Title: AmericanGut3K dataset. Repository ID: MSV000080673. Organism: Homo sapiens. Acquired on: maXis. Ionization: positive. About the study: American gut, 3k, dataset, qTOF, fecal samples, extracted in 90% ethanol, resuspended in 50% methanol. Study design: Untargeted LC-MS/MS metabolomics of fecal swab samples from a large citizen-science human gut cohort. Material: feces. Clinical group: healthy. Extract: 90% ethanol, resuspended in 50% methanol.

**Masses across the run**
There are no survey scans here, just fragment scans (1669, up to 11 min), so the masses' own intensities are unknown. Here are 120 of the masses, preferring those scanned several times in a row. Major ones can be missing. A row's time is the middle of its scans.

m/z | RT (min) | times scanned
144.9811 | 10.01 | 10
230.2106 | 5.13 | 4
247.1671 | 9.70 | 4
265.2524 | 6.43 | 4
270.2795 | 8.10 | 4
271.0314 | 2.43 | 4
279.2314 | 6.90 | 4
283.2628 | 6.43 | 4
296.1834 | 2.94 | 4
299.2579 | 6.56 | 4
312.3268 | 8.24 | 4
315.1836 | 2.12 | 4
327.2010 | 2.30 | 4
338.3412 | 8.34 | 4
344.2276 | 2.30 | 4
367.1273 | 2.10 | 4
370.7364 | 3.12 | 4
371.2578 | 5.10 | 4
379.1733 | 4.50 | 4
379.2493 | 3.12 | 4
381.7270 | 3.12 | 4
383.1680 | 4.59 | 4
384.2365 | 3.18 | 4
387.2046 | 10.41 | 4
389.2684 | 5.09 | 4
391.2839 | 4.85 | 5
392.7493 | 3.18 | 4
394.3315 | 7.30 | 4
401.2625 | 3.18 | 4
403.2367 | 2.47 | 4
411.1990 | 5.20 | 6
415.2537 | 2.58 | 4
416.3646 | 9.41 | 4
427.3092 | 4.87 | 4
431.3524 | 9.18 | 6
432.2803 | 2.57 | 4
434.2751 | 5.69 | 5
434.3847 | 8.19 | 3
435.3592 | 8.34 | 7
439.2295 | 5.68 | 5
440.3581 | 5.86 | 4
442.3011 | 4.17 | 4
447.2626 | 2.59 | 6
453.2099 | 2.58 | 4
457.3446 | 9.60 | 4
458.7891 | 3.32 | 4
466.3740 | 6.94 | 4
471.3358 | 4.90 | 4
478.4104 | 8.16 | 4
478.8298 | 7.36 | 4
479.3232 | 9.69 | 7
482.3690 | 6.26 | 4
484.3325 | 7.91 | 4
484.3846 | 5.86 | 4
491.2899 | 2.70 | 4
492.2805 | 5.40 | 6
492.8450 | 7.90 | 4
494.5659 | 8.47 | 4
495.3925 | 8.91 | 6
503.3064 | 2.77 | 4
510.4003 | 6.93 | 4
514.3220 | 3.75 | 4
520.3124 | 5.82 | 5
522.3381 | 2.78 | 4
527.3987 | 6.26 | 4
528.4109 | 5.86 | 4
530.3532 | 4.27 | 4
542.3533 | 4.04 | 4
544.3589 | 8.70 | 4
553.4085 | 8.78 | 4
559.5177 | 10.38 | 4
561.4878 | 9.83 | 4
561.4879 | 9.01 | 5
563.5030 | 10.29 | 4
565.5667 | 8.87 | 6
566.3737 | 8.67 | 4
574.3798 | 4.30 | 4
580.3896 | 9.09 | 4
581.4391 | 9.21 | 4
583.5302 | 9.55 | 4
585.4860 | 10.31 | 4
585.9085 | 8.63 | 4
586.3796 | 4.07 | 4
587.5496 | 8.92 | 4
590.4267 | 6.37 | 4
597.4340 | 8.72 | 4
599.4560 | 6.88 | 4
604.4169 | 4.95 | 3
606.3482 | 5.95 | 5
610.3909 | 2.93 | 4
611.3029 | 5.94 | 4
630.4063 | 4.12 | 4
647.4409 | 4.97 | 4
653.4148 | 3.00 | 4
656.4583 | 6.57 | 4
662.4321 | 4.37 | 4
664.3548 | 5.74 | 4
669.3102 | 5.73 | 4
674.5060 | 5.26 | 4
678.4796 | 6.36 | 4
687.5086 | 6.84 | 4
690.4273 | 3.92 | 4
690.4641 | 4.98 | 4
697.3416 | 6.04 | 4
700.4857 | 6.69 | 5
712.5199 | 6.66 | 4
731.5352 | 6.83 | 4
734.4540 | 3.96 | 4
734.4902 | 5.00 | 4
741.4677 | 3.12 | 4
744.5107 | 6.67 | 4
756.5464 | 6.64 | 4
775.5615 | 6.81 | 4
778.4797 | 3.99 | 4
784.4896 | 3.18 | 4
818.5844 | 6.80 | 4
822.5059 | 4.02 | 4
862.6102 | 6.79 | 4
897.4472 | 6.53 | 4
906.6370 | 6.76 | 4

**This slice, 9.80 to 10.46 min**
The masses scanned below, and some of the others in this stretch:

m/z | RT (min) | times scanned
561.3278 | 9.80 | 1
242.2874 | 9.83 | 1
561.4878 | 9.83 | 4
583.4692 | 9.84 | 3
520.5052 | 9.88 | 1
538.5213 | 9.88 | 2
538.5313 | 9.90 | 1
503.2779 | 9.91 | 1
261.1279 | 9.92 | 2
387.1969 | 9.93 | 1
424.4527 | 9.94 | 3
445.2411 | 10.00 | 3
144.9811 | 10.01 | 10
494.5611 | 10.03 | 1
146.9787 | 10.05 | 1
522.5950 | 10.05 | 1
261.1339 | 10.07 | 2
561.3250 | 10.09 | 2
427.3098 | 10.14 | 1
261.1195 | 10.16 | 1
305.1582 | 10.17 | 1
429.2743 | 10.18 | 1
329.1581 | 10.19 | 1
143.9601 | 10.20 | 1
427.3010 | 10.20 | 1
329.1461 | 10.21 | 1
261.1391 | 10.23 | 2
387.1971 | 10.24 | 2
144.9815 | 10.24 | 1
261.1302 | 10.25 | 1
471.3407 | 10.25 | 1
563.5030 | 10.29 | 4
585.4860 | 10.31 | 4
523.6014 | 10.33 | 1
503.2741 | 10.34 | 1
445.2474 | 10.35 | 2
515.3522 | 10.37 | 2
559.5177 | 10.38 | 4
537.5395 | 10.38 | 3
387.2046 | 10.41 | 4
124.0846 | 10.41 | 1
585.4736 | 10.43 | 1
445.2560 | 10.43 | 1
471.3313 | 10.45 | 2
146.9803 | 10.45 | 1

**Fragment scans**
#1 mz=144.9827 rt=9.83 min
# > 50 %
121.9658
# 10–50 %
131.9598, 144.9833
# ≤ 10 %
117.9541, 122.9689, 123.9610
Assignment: Reads as inorganic or metal-containing ion. (p = 0.80)

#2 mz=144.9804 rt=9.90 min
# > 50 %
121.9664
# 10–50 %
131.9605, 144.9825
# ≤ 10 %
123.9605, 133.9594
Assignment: Best ion formula, uncertain: C2H7ClO3P+. A better scan would help confirm this. Much of the strong signal is not assigned to this ion.

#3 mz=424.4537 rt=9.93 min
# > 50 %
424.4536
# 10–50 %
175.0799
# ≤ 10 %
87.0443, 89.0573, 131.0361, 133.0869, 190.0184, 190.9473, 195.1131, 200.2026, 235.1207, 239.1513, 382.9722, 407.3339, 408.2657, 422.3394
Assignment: Best ion formula, uncertain: C28H58NO+. A better scan would help confirm this.

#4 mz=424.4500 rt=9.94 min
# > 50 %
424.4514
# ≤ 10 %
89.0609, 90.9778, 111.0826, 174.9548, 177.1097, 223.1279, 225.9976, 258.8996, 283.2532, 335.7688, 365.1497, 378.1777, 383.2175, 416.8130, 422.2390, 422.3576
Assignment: Best ion formula, uncertain: C28H58NO+. A better scan would help confirm this.

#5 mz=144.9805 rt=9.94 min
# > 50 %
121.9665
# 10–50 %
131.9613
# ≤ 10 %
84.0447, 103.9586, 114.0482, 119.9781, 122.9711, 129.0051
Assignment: Reads as inorganic or metal-containing ion. (p = 0.80)

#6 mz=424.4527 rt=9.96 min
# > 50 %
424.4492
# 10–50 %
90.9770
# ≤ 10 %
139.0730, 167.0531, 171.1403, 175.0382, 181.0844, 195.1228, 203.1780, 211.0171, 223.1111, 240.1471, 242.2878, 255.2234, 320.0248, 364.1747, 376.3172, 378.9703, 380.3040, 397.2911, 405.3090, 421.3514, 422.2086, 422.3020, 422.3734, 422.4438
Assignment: Best ion formula, uncertain: C28H58NO+. A better scan would help confirm this.

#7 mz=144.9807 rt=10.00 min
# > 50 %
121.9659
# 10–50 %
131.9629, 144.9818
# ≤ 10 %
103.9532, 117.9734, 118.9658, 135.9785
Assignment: Best ion formula, uncertain: C2H7ClO3P+. A better scan would help confirm this. Much of the strong signal is not assigned to this ion.

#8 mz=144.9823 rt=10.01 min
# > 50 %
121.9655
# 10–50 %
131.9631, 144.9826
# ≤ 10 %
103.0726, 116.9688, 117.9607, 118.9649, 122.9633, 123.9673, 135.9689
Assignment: Reads as inorganic or metal-containing ion. (p = 0.80)

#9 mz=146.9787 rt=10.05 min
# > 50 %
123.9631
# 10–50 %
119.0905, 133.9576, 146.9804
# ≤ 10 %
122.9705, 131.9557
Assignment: Reads as inorganic or metal-containing ion. (p = 0.80)

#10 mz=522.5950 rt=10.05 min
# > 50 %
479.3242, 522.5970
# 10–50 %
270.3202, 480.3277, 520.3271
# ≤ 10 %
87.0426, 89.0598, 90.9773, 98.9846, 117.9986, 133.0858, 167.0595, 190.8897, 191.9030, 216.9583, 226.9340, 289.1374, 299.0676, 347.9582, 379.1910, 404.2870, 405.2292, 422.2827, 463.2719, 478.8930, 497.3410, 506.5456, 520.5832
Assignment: Best ion formula, uncertain: C36H76N+. A better scan would help confirm this.

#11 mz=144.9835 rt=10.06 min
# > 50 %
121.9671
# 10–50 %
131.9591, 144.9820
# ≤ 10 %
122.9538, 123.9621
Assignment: Best ion formula, uncertain: C5H2N2NaS+. The call may need more than this one scan. Much of the strong signal is not assigned to this ion.

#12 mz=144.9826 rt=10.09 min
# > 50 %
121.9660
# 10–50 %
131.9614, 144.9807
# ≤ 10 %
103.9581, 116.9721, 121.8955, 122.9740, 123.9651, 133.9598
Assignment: Reads as inorganic or metal-containing ion. (p = 0.80)

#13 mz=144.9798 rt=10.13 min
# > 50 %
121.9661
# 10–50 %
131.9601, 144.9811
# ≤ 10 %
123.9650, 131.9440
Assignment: Reads as inorganic or metal-containing ion. A better scan would help confirm this. (p = 0.51)

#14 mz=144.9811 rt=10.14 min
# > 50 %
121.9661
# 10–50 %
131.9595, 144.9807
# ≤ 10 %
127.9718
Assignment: Best ion formula, uncertain: C2H7ClO3P+. Much of the strong signal is not assigned to this ion.

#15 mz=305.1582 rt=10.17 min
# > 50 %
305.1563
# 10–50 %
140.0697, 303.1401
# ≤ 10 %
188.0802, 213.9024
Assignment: Best ion formula, uncertain: C13H22N4NaO3+.

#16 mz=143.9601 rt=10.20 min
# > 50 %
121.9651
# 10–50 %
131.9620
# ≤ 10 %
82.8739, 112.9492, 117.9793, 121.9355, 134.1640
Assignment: Reads as inorganic or metal-containing ion. A better scan would help confirm this. (p = 0.58)

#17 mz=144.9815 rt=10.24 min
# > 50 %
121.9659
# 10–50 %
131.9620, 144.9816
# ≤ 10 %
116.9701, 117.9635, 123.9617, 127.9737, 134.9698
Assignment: Reads as inorganic or metal-containing ion. (p = 0.80)

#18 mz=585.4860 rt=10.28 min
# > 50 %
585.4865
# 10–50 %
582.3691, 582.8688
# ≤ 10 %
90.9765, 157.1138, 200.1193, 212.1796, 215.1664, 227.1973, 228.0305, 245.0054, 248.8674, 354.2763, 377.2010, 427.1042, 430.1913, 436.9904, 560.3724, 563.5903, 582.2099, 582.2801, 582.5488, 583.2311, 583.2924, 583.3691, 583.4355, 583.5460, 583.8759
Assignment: Composition C36H66NaO4+; not identified further. This ion alone may not settle the call.

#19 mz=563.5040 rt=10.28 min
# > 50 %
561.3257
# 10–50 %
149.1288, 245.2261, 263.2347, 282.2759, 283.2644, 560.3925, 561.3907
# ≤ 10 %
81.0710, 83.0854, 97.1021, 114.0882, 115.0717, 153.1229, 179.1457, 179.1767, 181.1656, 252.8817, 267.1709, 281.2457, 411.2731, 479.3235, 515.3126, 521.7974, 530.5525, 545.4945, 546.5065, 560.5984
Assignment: Best ion formula, uncertain: C36H67O4+. Much of the strong signal is not assigned to this ion.

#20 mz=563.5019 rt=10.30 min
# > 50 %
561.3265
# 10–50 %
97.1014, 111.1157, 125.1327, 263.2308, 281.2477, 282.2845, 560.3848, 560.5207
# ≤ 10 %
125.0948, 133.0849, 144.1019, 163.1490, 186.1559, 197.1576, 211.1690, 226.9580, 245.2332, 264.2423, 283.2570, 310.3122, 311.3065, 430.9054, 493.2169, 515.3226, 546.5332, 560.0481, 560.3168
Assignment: Best ion formula, uncertain: C36H67O4+. A better scan would help confirm this. Much of the strong signal is not assigned to this ion.

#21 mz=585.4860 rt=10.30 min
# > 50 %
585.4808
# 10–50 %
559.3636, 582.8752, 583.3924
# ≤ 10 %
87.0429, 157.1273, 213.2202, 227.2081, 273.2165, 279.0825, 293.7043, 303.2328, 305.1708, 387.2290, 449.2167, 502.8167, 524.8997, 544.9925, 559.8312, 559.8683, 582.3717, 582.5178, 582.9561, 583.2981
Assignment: Composition C36H66NaO4+; not identified further. This ion alone may not settle the call.

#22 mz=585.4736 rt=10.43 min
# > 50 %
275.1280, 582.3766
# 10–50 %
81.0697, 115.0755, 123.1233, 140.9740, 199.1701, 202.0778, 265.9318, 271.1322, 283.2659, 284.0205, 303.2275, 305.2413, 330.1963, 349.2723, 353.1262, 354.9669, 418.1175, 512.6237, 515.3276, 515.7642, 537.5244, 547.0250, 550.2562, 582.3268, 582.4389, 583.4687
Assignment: Fragments with one fitting formula: 115.0755 C6H11O2+, 81.0697 C6H9+.

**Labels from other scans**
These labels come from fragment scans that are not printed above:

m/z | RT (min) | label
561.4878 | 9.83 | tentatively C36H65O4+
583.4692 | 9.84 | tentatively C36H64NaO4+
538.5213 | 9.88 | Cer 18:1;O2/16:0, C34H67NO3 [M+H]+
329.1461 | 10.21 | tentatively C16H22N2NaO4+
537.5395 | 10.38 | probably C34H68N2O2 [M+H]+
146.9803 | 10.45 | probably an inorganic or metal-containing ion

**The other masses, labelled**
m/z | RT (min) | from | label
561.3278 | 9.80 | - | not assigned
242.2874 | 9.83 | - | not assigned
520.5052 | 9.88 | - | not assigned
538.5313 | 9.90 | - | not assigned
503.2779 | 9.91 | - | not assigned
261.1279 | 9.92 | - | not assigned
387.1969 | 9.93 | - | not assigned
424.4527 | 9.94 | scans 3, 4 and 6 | tentatively C28H58NO+
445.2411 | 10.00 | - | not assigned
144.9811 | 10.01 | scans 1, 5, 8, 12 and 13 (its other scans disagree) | probably an inorganic or metal-containing ion
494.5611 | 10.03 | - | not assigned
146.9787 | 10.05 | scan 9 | probably an inorganic or metal-containing ion
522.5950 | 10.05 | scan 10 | tentatively C36H76N+
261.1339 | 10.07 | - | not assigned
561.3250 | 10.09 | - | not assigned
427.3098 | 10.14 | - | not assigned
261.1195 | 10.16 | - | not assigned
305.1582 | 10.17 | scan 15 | tentatively C13H22N4NaO3+
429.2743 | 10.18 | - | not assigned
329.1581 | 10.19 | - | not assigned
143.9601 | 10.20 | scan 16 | probably an inorganic or metal-containing ion
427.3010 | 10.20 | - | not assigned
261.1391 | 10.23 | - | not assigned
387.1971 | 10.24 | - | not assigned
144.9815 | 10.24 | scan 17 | probably an inorganic or metal-containing ion
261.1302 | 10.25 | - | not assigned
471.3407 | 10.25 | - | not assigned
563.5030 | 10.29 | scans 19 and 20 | tentatively C36H67O4+ (the spectrum may be mixed)
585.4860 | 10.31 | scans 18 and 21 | probably C36H66NaO4+
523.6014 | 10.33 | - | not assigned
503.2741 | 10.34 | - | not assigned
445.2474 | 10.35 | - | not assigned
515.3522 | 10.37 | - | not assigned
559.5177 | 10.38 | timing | probably [M+Na]+ of the molecule that gives 537.5395 (C34H68N2O2)
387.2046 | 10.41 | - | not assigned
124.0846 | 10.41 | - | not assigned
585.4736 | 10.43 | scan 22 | not assigned
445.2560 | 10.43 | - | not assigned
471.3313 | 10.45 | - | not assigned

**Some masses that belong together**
- At 10.38 min, 2 masses probably come from one molecule, C34H68N2O2: 537.5395 [M+H]+ and 559.5177 [M+Na]+.